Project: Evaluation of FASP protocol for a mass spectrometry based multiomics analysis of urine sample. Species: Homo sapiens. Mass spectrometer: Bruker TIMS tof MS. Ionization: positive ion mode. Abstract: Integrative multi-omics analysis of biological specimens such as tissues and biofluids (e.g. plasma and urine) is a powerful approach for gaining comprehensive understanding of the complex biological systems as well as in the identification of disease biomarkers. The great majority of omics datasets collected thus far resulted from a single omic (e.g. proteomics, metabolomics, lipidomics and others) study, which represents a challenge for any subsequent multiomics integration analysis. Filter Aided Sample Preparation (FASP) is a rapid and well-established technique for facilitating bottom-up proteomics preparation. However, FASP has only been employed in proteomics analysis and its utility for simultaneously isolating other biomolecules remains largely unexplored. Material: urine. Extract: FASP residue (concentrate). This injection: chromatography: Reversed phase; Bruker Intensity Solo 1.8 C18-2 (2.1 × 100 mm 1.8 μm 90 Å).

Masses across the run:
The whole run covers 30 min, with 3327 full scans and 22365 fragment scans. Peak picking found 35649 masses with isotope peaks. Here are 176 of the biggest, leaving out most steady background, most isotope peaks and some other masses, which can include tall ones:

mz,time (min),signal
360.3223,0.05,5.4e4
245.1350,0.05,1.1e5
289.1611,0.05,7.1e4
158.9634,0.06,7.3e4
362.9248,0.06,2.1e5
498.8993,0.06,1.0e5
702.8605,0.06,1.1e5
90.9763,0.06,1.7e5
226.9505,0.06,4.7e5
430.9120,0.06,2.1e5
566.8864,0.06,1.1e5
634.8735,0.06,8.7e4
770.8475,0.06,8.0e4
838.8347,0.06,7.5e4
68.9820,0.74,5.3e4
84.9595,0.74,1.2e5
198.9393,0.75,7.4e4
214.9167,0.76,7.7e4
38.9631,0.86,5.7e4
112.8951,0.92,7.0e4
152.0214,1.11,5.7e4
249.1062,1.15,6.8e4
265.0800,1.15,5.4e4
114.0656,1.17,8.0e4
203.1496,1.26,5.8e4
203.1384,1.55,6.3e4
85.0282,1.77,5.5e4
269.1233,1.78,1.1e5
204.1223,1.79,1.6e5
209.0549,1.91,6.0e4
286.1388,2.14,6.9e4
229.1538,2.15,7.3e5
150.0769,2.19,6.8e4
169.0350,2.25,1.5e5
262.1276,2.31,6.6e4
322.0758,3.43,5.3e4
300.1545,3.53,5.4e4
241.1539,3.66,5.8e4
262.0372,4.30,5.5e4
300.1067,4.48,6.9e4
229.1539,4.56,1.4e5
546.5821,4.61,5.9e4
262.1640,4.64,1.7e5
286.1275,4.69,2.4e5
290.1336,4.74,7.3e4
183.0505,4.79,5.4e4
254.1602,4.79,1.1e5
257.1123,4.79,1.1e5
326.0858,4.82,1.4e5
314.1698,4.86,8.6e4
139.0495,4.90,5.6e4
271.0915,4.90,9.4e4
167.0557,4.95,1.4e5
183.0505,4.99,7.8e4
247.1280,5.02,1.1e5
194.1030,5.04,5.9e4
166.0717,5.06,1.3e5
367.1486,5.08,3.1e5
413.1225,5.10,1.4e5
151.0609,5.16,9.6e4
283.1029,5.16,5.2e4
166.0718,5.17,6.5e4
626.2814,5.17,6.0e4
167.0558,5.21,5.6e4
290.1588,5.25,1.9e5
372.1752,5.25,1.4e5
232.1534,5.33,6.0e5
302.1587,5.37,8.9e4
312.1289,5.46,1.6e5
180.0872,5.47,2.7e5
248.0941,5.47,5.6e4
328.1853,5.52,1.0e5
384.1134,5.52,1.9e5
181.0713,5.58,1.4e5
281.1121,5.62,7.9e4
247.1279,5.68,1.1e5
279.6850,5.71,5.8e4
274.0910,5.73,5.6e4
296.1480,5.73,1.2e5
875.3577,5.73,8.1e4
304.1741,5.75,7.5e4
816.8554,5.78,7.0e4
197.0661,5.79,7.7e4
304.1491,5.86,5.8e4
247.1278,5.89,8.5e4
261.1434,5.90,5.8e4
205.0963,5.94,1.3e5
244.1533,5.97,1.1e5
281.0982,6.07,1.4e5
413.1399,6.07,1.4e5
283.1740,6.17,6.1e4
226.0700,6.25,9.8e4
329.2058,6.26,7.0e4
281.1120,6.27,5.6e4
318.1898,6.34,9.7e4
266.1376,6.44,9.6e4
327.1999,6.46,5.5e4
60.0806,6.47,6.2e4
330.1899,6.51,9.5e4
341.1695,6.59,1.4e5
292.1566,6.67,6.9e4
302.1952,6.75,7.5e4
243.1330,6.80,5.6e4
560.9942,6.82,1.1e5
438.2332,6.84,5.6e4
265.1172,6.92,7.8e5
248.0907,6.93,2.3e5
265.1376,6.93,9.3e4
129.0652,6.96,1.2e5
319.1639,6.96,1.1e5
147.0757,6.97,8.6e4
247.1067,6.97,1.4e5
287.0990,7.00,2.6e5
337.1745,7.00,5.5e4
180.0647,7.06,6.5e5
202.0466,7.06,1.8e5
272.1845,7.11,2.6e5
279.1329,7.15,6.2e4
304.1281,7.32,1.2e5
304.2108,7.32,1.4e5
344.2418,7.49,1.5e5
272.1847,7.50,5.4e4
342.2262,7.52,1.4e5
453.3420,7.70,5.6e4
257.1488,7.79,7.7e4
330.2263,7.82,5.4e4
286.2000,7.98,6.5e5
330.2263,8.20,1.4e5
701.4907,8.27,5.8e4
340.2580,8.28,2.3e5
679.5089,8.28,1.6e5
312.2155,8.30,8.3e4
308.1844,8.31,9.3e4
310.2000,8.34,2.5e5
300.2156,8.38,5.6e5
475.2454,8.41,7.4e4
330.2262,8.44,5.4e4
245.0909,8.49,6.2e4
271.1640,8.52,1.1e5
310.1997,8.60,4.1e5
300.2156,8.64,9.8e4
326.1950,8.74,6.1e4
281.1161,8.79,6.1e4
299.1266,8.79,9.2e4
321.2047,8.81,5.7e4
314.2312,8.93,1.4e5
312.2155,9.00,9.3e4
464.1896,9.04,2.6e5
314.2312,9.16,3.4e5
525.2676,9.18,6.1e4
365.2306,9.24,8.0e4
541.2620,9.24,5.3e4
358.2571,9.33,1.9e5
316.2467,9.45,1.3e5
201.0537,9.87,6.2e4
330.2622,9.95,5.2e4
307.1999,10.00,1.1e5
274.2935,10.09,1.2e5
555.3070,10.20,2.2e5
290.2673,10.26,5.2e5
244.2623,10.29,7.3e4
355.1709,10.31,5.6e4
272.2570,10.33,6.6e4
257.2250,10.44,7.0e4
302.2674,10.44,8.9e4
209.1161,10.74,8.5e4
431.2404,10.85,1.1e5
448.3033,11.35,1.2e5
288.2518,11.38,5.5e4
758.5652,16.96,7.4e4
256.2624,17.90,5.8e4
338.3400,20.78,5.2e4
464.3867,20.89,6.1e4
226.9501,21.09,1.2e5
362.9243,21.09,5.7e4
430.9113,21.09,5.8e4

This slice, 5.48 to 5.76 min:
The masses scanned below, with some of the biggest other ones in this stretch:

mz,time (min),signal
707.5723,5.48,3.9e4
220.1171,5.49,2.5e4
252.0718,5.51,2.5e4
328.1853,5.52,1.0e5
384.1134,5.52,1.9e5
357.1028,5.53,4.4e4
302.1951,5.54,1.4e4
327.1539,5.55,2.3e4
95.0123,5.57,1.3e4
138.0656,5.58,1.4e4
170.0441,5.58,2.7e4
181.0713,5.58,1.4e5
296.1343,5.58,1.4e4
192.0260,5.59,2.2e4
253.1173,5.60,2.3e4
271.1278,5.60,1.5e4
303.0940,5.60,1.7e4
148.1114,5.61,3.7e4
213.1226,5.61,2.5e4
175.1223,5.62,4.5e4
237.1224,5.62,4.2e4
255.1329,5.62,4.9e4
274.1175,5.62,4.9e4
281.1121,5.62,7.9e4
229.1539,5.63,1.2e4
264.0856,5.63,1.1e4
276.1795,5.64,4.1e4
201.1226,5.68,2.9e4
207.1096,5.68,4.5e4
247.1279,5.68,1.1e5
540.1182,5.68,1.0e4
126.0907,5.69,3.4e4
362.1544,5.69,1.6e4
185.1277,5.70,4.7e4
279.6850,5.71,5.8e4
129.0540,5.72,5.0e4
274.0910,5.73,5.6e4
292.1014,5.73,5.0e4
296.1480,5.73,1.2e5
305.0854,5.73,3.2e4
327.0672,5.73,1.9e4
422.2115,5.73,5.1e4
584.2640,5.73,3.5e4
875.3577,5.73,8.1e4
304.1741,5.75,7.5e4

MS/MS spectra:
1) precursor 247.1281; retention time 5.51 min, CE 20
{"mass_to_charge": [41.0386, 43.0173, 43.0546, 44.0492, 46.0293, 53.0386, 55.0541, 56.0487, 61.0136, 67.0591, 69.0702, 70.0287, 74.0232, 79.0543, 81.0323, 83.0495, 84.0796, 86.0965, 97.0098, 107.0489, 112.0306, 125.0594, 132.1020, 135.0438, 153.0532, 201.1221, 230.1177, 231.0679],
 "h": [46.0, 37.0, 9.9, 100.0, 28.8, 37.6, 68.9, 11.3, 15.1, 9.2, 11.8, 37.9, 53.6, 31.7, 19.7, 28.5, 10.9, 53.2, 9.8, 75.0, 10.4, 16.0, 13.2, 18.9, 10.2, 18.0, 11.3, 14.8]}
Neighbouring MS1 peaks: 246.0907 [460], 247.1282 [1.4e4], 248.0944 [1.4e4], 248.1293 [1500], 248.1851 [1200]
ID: Ion C10H19N2O5+, likely [M+H]+ of C10H18N2O5; structure open. A better scan would help confirm this.
Fragment ions: 201.1221 = C9H17N2O3+ (CH2O2 lost); 153.0532 = C8H9O3+; 135.0438 = C8H7O2+; 132.1020 = C6H14NO2+; 125.0594 = C7H9O2+; 107.0489 = C7H7O+; 86.0965 = C5H12N+; 84.0796 = C5H10N+; 83.0495 = C5H7O+; 81.0323 = C5H5O+; 79.0543 = C6H7+; 74.0232 = C2H4NO2+; 70.0287 = C3H4NO+; 69.0702 = C5H9+; 56.0487 = C3H6N+; 55.0541 = C4H7+; 53.0386 = C4H5+; 46.0293 = CH4NO+; 44.0492 = C2H6N+; 43.0546 = C3H7+; 43.0173 = C2H3O+; 41.0386 = C3H5+
Ranked candidates for C10H18N2O5 [M+H]+: 32% beta-Aspartylleucine, CC(C)CC(NC(=O)CC(N)C(=O)O)C(=O)O; 68% none of these

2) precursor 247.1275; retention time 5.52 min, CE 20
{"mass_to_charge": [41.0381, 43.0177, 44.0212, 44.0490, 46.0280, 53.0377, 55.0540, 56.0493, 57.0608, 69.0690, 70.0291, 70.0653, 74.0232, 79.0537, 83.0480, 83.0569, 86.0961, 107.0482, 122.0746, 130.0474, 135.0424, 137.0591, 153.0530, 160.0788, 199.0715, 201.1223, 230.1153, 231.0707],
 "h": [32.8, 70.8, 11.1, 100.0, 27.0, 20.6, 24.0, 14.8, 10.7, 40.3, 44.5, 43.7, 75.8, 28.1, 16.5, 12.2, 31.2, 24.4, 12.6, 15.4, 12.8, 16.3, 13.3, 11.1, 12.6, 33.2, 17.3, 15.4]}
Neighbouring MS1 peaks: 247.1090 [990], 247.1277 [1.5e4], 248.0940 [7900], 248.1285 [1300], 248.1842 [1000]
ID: Best ion formula, uncertain: C10H19N2O5+.
Fragment ions: 201.1223 = C9H17N2O3+ (CH2O2 lost); 199.0715 = C8H11N2O4+; 137.0591 = C8H9O2+; 107.0482 = C7H7O+; 86.0961 = C5H12N+; 83.0480 = C5H7O+; 79.0537 = C6H7+; 74.0232 = C2H4NO2+; 70.0653 = C4H8N+; 70.0291 = C3H4NO+; 69.0690 = C5H9+; 56.0493 = C3H6N+; 55.0540 = C4H7+; 53.0377 = C4H5+; 46.0280 = CH4NO+; 44.0490 = C2H6N+; 43.0177 = C2H3O+; 41.0381 = C3H5+

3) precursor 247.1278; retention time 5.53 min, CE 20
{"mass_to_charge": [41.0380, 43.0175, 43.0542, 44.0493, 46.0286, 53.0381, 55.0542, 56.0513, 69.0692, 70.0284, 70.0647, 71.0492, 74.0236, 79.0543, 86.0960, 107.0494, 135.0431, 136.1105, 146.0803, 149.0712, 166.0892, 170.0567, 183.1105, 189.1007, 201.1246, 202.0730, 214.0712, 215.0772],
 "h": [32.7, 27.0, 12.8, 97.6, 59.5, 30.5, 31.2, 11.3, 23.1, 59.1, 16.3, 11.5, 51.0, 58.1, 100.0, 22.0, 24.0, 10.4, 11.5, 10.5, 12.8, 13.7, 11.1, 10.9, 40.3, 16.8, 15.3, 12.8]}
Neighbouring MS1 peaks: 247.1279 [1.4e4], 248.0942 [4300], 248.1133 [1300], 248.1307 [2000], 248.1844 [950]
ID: Best ion formula, uncertain: C10H19N2O5+.
Fragment ions: 215.0772 = C9H13NO5+•; 170.0567 = C8H10O4+•; 149.0712 = C8H9N2O+; 146.0803 = C6H12NO3+; 135.0431 = C8H7O2+; 107.0494 = C7H7O+; 86.0960 = C5H12N+; 79.0543 = C6H7+; 74.0236 = C2H4NO2+; 71.0492 = C4H7O+; 70.0647 = C4H8N+; 70.0284 = C3H4NO+; 69.0692 = C5H9+; 55.0542 = C4H7+; 53.0381 = C4H5+; 46.0286 = CH4NO+; 44.0493 = C2H6N+; 43.0542 = C3H7+; 43.0175 = C2H3O+; 41.0380 = C3H5+

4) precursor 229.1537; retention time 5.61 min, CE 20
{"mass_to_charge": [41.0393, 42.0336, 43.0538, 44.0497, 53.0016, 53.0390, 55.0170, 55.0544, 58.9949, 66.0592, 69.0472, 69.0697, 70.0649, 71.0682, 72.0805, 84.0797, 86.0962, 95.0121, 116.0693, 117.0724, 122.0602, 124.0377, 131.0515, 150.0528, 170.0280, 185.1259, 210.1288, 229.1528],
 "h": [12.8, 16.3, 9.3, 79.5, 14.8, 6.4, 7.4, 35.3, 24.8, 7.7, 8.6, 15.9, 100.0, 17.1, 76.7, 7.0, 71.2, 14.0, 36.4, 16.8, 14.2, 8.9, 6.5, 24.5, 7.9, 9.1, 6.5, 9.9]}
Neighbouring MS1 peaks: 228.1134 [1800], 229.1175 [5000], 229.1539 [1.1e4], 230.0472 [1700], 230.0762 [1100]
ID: Ion C11H21N2O3+, likely [M+H]+ of C11H20N2O3; structure open. Class: Carboxylic acids and derivatives.
Fragment ions: 229.1528 = precursor; 122.0602 = C7H8NO+; 116.0693 = C5H10NO2+; 95.0121 = C5H3O2+; 86.0962 = C5H12N+; 84.0797 = C5H10N+; 72.0805 = C4H10N+; 70.0649 = C4H8N+; 69.0697 = C5H9+; 55.0544 = C4H7+; 55.0170 = C3H3O+; 53.0390 = C4H5+; 53.0016 = C3HO+; 44.0497 = C2H6N+; 43.0538 = C3H7+; 42.0336 = C2H4N+; 41.0393 = C3H5+

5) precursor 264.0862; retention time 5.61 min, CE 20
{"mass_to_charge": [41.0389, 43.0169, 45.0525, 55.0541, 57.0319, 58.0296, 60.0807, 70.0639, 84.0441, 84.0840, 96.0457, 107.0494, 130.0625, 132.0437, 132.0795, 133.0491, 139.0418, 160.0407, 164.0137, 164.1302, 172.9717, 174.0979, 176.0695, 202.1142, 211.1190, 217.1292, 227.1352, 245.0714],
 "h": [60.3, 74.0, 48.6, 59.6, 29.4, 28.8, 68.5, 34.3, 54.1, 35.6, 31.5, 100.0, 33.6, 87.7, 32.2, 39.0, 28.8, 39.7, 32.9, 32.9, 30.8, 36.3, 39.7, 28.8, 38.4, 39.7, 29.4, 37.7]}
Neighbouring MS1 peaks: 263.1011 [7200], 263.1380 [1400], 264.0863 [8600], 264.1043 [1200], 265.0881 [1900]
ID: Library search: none. Formula: undetermined. Neutral losses: C5H8O4 to 132.0437. Low-mass fragments fit 84.0441 C4H6NO+, 60.0807 C3H10N+, 55.0541 C4H7+, 41.0389 C3H5+. Possible markers: 84.0441 (glutamate or glutamine fragment).

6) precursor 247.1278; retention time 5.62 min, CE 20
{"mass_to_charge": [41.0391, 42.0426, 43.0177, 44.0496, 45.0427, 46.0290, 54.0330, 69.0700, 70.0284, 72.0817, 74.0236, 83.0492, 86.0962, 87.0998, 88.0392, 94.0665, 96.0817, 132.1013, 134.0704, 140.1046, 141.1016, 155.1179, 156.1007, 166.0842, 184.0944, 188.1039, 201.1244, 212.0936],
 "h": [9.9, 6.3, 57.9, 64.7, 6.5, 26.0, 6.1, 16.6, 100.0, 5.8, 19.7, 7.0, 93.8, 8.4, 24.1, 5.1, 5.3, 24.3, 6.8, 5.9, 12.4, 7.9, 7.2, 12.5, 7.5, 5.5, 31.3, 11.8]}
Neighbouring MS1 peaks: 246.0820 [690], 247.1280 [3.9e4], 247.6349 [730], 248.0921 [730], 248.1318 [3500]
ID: Ion formula C10H19N2O5+; adduct and structure open.
Fragment ions: 156.1007 = C8H14NO2+ (C2H5NO3 lost); 155.1179 = C8H15N2O+ (C2H4O4 lost); 141.1016 = C7H13N2O+; 132.1013 = C6H14NO2+; 88.0392 = C3H6NO2+; 86.0962 = C5H12N+; 83.0492 = C5H7O+; 74.0236 = C2H4NO2+; 70.0284 = C3H4NO+; 69.0700 = C5H9+; 54.0330 = C3H4N+; 46.0290 = CH4NO+; 44.0496 = C2H6N+; 43.0177 = C2H3O+; 41.0391 = C3H5+

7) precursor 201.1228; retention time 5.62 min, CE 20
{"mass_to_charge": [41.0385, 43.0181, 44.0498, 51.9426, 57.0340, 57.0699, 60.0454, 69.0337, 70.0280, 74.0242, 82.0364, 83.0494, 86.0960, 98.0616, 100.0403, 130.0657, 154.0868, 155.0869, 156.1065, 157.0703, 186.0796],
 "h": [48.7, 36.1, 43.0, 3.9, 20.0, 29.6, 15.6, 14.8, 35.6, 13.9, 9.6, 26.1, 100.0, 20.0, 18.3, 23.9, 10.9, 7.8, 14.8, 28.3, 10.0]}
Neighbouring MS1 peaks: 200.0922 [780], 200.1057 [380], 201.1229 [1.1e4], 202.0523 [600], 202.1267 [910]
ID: Comes out with scan 1, which has this ion among its fragments, so it may be a piece formed before the scan. From this scan alone: Best ion formula, uncertain: C9H17N2O3+. Possibly formed in the source.
Fragment ions: 86.0960 = C5H12N+; 83.0494 = C5H7O+; 74.0242 = C2H4NO2+; 70.0280 = C3H4NO+; 69.0337 = C4H5O+; 57.0699 = C4H9+; 57.0340 = C3H5O+; 44.0498 = C2H6N+; 43.0181 = C2H3O+; 41.0385 = C3H5+

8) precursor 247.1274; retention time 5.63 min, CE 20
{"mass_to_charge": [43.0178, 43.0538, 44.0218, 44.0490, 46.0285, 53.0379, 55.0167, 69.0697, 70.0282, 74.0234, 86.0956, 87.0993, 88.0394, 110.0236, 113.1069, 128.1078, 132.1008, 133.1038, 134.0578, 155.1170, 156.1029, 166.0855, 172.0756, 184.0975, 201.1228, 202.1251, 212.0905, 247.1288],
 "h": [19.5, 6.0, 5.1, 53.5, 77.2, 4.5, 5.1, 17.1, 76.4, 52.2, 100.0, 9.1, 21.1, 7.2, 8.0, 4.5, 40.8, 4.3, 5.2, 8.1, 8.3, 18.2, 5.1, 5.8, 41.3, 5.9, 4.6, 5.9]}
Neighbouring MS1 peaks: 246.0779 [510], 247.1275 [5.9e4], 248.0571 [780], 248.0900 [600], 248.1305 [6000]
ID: Ion C10H19N2O5+, likely [M+H]+ of C10H18N2O5; structure open.
Fragment ions: 247.1288 = precursor; 212.0905 = C10H14NO4+ (H2O + NH3 lost); 201.1228 = C9H17N2O3+ (CH2O2 lost); 166.0855 = C9H12NO2+; 155.1170 = C8H15N2O+ (C2H4O4 lost); 132.1008 = C6H14NO2+; 113.1069 = C6H13N2+; 110.0236 = C5H4NO2+; 88.0394 = C3H6NO2+; 86.0956 = C5H12N+; 74.0234 = C2H4NO2+; 70.0282 = C3H4NO+; 69.0697 = C5H9+; 55.0167 = C3H3O+; 53.0379 = C4H5+; 46.0285 = CH4NO+; 44.0490 = C2H6N+; 43.0538 = C3H7+; 43.0178 = C2H3O+
Ranked candidates for C10H18N2O5 [M+H]+: 35% beta-Aspartylleucine, CC(C)CC(NC(=O)CC(N)C(=O)O)C(=O)O; 65% none of these

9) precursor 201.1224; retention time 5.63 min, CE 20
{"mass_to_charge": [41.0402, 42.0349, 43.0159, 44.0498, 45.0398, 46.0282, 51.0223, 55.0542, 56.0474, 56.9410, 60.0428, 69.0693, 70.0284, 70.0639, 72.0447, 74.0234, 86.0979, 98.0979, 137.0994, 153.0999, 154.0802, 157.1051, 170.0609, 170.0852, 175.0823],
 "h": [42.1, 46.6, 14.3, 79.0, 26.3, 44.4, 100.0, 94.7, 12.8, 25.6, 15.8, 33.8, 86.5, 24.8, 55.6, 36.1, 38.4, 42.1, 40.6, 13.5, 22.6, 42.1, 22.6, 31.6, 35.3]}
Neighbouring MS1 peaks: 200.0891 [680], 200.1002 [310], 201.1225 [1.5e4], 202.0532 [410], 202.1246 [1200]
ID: Elutes with scan 1, whose fragments include this mass, so it may be a piece formed before the scan. Going by this scan only: Best ion formula, uncertain: C9H17N2O3+. Possibly formed in the source.
Fragment ions: 74.0234 = C2H4NO2+; 72.0447 = C3H6NO+; 70.0639 = C4H8N+; 70.0284 = C3H4NO+; 69.0693 = C5H9+; 55.0542 = C4H7+; 51.0223 = C4H3+; 46.0282 = CH4NO+; 44.0498 = C2H6N+

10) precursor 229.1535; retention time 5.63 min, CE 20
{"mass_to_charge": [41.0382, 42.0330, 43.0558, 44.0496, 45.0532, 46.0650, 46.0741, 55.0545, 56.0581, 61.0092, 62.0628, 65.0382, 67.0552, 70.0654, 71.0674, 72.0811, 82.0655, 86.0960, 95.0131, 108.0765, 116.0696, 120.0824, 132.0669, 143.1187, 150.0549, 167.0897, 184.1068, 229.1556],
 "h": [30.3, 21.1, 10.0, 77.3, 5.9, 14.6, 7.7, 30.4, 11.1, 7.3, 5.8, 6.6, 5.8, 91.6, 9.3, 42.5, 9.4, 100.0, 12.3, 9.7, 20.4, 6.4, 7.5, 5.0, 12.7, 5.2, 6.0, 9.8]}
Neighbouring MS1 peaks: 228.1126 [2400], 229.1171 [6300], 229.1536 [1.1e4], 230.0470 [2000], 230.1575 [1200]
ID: Ion C11H21N2O3+, likely [M+H]+ of C11H20N2O3; structure open.
Fragment ions: 229.1556 = precursor; 116.0696 = C5H10NO2+; 95.0131 = C5H3O2+; 86.0960 = C5H12N+; 82.0655 = C5H8N+; 72.0811 = C4H10N+; 70.0654 = C4H8N+; 65.0382 = C5H5+; 55.0545 = C4H7+; 46.0650 = C2H8N+; 44.0496 = C2H6N+; 42.0330 = C2H4N+; 41.0382 = C3H5+
Ranked candidates for C11H20N2O3 [M+H]+: 15% Leucylproline, CC(C)CC(N)C(=O)N1CCCC1C(=O)O; 85% none of these

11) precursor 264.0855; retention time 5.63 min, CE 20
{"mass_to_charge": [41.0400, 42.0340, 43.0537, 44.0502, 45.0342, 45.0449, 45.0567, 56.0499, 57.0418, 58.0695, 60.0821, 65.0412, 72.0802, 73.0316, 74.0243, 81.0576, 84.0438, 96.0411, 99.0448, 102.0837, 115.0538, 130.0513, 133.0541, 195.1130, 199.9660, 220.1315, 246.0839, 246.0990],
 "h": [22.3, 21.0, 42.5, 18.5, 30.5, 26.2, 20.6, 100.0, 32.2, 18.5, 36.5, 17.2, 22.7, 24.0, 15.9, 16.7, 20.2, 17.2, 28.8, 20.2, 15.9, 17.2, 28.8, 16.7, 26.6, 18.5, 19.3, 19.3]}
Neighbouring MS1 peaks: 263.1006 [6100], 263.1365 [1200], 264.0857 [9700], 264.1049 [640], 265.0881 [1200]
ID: Best ion formula, uncertain: C13H14NO5+.

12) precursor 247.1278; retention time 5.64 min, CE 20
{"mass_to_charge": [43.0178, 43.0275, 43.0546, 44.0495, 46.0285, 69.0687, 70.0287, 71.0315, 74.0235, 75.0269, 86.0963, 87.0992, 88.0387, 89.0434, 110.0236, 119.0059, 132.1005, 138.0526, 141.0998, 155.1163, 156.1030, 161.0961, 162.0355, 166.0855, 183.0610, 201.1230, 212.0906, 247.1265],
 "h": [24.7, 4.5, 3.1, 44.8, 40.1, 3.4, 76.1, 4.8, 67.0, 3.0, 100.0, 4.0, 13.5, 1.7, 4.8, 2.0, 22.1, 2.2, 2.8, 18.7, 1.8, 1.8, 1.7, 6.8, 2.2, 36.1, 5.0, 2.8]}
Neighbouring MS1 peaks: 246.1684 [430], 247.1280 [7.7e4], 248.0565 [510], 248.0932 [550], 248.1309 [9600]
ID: Ion C10H19N2O5+, likely [M+H]+ of C10H18N2O5; structure open.
Fragment ions: 247.1265 = precursor; 212.0906 = C10H14NO4+ (H2O + NH3 lost); 201.1230 = C9H17N2O3+ (CH2O2 lost); 166.0855 = C9H12NO2+; 155.1163 = C8H15N2O+ (C2H4O4 lost); 132.1005 = C6H14NO2+; 110.0236 = C5H4NO2+; 88.0387 = C3H6NO2+; 86.0963 = C5H12N+; 74.0235 = C2H4NO2+; 70.0287 = C3H4NO+; 46.0285 = CH4NO+; 44.0495 = C2H6N+; 43.0178 = C2H3O+
Ranked candidates for C10H18N2O5 [M+H]+: 43% beta-Aspartylleucine, CC(C)CC(NC(=O)CC(N)C(=O)O)C(=O)O; 3% Asp-Ile, CCC(C)C(NC(=O)C(N)CC(=O)O)C(=O)O; 54% none of these

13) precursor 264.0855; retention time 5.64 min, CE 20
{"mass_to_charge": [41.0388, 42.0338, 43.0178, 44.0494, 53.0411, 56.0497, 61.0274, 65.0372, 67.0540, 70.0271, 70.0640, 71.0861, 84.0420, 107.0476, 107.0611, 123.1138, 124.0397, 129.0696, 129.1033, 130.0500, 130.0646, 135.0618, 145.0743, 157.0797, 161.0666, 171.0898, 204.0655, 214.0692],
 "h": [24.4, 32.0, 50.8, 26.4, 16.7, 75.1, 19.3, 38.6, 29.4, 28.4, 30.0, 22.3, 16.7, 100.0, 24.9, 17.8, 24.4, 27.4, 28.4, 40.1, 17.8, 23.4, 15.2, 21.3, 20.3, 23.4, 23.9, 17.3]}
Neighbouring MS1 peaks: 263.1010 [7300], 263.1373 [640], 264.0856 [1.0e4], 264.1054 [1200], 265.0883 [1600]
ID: Best ion formula, uncertain: C13H14NO5+.

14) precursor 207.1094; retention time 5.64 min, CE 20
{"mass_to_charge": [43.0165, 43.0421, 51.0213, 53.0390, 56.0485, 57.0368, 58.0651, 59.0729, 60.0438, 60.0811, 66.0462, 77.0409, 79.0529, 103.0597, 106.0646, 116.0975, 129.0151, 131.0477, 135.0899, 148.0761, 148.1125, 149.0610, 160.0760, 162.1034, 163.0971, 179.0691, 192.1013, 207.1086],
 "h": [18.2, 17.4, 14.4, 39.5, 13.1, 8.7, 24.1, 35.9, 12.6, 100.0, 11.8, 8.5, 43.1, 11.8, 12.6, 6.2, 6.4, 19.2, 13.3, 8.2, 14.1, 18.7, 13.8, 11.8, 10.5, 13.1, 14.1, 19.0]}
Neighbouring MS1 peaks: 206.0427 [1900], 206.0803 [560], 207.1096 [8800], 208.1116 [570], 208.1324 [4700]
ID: [M+Na]+ of C9H16N2O2; best candidate, uncertain: N-[3-(2-oxopyrrolidin-1-yl)propyl]acetamide, CC(=O)NCCCN1CCCC1=O. Another ion of the same compound would help confirm this.
Fragment ions: 207.1086 = precursor; 148.0761 = C9H10NO+; 106.0646 = C7H8N+; 60.0811 = C3H10N+; 60.0438 = C2H6NO+; 58.0651 = C3H8N+; 56.0485 = C3H6N+; 53.0390 = C4H5+

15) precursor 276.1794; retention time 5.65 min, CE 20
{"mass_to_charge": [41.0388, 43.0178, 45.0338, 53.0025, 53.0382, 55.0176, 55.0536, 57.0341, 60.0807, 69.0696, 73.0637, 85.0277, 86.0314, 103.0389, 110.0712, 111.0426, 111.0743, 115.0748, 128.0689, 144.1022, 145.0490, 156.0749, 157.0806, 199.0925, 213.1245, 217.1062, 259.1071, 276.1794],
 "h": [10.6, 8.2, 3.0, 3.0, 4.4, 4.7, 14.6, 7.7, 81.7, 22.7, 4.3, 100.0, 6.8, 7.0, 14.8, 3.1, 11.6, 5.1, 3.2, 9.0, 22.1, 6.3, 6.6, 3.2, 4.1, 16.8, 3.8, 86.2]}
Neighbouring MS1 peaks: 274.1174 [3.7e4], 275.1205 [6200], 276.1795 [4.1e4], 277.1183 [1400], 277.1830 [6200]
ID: Lipid: CAR 6:0;O (C13H25NO5, [M+H]+). Only the carbons, unsaturation and extra oxygens of the chain are known.
Fragment ions: 276.1794 = precursor; 217.1062 = C10H17O5+ (C3H9N lost); 145.0490 = C6H9O4+; 144.1022 = C7H14NO2+; 115.0748 = C6H11O2+; 103.0389 = C4H7O3+; 85.0277 = C4H5O2+; 73.0637 = C4H9O+; 69.0696 = C5H9+; 60.0807 = C3H10N+; 57.0341 = C3H5O+; 55.0536 = C4H7+; 55.0176 = C3H3O+; 53.0382 = C4H5+; 43.0178 = C2H3O+; 41.0388 = C3H5+

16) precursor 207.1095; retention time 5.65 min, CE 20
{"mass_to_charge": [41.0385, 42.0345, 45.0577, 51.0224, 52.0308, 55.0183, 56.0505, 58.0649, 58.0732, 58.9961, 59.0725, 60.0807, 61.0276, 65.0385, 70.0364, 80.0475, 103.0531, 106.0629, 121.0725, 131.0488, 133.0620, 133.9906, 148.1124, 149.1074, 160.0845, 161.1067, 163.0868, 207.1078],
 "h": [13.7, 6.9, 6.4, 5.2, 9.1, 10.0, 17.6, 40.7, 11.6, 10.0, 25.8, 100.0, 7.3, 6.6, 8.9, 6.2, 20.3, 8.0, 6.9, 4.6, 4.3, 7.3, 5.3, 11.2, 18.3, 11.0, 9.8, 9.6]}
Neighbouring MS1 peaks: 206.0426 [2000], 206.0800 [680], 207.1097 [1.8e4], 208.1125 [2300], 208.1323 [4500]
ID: [M+Na]+ of C9H16N2O2; best candidate, uncertain: N-[3-(2-oxopyrrolidin-1-yl)propyl]acetamide, CC(=O)NCCCN1CCCC1=O. Another ion of the same compound would help confirm this.
Fragment ions: 207.1078 = precursor; 149.1074 = C9H13N2+; 133.0620 = C7H10NaO+ (C2H6N2O lost); 121.0725 = C5H10N2Na+ (C4H6O2 lost); 106.0629 = C5H9NNa+; 103.0531 = C8H7+; 80.0475 = C3H7NNa+; 65.0385 = C5H5+; 61.0276 = C2H5O2+; 60.0807 = C3H10N+; 58.0649 = C3H8N+; 55.0183 = C3H3O+; 51.0224 = C4H3+; 42.0345 = C2H4N+; 41.0385 = C3H5+

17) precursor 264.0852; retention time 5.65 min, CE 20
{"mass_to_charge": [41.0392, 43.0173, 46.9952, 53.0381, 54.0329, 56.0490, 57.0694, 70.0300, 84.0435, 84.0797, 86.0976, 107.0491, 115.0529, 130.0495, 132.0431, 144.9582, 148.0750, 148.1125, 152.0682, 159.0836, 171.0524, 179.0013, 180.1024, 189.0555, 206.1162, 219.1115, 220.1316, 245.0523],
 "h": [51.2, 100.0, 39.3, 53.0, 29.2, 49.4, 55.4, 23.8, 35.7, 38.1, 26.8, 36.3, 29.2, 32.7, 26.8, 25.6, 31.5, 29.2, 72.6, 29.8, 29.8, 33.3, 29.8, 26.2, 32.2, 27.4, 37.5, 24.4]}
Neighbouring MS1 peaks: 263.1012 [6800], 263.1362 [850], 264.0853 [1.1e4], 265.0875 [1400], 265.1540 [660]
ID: Best ion formula, uncertain: C13H14NO5+.

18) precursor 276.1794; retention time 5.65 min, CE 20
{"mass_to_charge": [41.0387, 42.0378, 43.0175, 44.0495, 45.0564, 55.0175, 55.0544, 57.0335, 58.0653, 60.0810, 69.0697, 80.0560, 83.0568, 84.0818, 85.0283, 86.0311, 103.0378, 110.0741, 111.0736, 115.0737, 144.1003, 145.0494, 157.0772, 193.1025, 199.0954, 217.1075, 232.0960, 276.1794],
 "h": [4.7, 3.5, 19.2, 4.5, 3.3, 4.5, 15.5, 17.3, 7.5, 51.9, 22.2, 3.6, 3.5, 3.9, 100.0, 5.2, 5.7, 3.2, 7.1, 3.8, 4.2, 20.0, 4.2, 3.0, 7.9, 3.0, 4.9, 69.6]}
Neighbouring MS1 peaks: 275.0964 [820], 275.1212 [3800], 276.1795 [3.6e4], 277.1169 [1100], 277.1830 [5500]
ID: acylcarnitine; CAR 6:0;O; C13H25NO5; [M+H]+.
Fragment ions: 276.1794 = precursor; 199.0954 = C10H15O4+; 145.0494 = C6H9O4+; 103.0378 = C4H7O3+; 85.0283 = C4H5O2+; 69.0697 = C5H9+; 60.0810 = C3H10N+; 58.0653 = C3H8N+; 57.0335 = C3H5O+; 55.0544 = C4H7+; 55.0175 = C3H3O+; 44.0495 = C2H6N+; 43.0175 = C2H3O+; 41.0387 = C3H5+

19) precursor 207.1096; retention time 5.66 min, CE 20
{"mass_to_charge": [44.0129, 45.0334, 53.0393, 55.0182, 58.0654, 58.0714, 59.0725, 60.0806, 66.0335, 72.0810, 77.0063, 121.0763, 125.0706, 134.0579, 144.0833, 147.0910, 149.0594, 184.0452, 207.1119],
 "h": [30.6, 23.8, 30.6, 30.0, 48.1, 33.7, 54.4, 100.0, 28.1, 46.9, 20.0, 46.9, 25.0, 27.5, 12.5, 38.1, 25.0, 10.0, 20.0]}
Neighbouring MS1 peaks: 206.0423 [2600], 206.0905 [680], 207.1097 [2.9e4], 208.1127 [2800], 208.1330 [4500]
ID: [M+Na]+ of C9H16N2O2; best candidate, uncertain: N-[3-(2-oxopyrrolidin-1-yl)propyl]acetamide, CC(=O)NCCCN1CCCC1=O. Another ion of the same compound would help confirm this.
Fragment ions: 207.1119 = precursor; 147.0910 = C9H11N2+; 134.0579 = C6H9NNaO+ (C3H7NO lost); 125.0706 = C6H9N2O+ (C3H7NaO lost); 121.0763 = C7H9N2+; 72.0810 = C4H10N+; 66.0335 = C4H4N+; 60.0806 = C3H10N+; 58.0654 = C3H8N+; 55.0182 = C3H3O+; 53.0393 = C4H5+; 45.0334 = C2H5O+; 44.0129 = CH2NO+

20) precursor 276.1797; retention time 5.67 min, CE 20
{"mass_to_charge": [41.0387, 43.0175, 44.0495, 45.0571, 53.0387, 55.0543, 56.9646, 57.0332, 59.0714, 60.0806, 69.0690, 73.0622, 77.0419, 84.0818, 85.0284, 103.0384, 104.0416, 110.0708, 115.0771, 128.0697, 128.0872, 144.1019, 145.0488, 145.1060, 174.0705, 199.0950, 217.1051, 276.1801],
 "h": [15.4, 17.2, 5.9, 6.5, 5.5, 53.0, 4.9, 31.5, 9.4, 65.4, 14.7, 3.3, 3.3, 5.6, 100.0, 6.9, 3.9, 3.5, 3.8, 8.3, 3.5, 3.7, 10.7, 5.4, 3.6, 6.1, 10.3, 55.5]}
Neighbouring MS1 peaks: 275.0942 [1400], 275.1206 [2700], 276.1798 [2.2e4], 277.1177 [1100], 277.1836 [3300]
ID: Level 3: CAR 6:0;O | C13H25NO5 | [M+H]+.
Fragment ions: 276.1801 = precursor; 199.0950 = C10H15O4+; 145.0488 = C6H9O4+; 128.0697 = C6H10NO2+; 103.0384 = C4H7O3+; 85.0284 = C4H5O2+; 69.0690 = C5H9+; 60.0806 = C3H10N+; 57.0332 = C3H5O+; 55.0543 = C4H7+; 53.0387 = C4H5+; 44.0495 = C2H6N+; 43.0175 = C2H3O+; 41.0387 = C3H5+

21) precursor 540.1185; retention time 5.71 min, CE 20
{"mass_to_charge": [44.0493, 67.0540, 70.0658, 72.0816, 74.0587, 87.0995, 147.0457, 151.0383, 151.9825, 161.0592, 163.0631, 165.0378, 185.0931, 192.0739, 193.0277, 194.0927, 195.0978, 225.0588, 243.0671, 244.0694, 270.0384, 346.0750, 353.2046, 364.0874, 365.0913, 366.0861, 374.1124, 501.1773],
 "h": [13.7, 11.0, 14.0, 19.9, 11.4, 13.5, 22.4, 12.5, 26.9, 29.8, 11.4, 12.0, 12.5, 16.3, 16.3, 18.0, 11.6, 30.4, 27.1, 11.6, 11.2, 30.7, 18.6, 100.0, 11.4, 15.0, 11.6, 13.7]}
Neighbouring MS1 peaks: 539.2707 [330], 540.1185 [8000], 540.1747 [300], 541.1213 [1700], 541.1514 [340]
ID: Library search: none. Formula: undetermined. Neutral losses: C6H8O6 to 364.0874. Low-mass fragments fit 67.0540 C5H7+, 44.0493 C2H6N+.

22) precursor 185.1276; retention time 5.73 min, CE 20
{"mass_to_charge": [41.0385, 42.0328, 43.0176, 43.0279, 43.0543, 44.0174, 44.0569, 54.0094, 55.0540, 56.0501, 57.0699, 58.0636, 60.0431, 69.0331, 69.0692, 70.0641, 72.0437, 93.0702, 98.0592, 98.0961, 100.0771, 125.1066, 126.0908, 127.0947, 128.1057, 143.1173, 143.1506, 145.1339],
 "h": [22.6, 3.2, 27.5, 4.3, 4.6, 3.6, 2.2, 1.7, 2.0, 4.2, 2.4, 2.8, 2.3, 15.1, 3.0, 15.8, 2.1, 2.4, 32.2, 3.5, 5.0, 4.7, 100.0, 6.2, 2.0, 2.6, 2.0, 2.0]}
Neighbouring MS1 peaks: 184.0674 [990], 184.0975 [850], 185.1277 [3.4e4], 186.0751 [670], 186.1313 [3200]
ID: Appears at about the same time as scan 14, and together they fit one molecule, C9H16N2O2, as [M+Na]+ there and [M+H]+ here. [M+H]+ of C9H16N2O2; best candidate, uncertain: N-[3-(2-oxopyrrolidin-1-yl)propyl]acetamide, CC(=O)NCCCN1CCCC1=O. Class: Pyrrolidines.
Fragment ions: 126.0908 = C7H12NO+ (C2H5NO lost); 125.1066 = C7H13N2+ (C2H4O2 lost); 98.0592 = C5H8NO+ (C4H9NO lost); 70.0641 = C4H8N+; 69.0331 = C4H5O+; 56.0501 = C3H6N+; 43.0543 = C3H7+; 43.0176 = C2H3O+; 41.0385 = C3H5+
Ranked candidates for C9H16N2O2 [M+H]+: 63% N-[3-(2-oxopyrrolidin-1-yl)propyl]acetamide, CC(=O)NCCCN1CCCC1=O; 3% 1-[3-(ethenoxyamino)propyl]pyrrolidin-2-one, C=CONCCCN1CCCC1=O; 34% none of these

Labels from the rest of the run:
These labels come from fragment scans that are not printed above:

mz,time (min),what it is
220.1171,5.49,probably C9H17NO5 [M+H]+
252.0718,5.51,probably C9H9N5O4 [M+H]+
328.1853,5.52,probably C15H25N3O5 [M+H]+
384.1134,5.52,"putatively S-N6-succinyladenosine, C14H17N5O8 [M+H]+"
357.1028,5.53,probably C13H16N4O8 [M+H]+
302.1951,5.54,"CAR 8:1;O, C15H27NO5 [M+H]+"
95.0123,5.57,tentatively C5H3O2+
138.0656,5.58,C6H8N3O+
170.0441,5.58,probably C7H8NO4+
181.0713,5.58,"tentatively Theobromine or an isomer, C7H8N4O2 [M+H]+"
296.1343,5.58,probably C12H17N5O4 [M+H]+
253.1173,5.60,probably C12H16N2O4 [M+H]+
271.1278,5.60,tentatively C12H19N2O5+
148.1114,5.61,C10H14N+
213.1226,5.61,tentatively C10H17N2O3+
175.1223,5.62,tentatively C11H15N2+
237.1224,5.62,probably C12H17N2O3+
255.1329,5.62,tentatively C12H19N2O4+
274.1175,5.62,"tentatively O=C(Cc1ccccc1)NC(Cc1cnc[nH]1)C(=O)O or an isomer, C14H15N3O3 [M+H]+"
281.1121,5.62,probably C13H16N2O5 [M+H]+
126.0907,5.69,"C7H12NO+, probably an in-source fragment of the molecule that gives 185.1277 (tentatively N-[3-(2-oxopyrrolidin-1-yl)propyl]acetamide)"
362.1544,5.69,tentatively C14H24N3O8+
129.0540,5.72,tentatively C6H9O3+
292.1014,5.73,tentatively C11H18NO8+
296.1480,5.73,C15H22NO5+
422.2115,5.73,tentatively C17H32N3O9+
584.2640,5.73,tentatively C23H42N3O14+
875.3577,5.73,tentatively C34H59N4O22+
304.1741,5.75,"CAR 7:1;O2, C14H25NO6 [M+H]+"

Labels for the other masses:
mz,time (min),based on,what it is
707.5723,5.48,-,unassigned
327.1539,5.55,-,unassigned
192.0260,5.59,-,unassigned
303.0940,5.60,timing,probably [M+Na]+ of the molecule that gives 281.1121 (C13H16N2O5)
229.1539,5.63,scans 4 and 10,probably C11H20N2O3 [M+H]+
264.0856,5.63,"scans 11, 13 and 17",tentatively C13H14NO5+
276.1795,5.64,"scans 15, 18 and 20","CAR 6:0;O, C13H25NO5 [M+H]+"
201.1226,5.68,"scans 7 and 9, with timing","C9H17N2O3+, probably an in-source fragment of the molecule that gives 247.1279 (C10H18N2O5)"
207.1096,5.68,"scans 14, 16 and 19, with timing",probably [M+Na]+ of the molecule that gives 185.1277 (tentatively N-[3-(2-oxopyrrolidin-1-yl)propyl]acetamide)
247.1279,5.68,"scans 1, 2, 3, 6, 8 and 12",probably C10H18N2O5 [M+H]+
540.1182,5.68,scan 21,unassigned
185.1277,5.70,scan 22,"tentatively N-[3-(2-oxopyrrolidin-1-yl)propyl]acetamide, C9H16N2O2 [M+H]+"
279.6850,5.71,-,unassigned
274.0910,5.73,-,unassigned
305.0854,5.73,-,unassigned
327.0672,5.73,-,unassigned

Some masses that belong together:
- At 5.62 min, 2 masses probably come from one molecule, C13H16N2O5: 281.1121 [M+H]+ and 303.0940 [M+Na]+.
- At 5.68 min, 2 masses probably come from one molecule, C10H18N2O5: 247.1279 [M+H]+ and 201.1226 fragment.
- At 5.70 min, 3 masses probably come from one molecule, tentatively N-[3-(2-oxopyrrolidin-1-yl)propyl]acetamide (C9H16N2O2): 185.1277 [M+H]+, 207.1096 [M+Na]+ and 126.0907 fragment.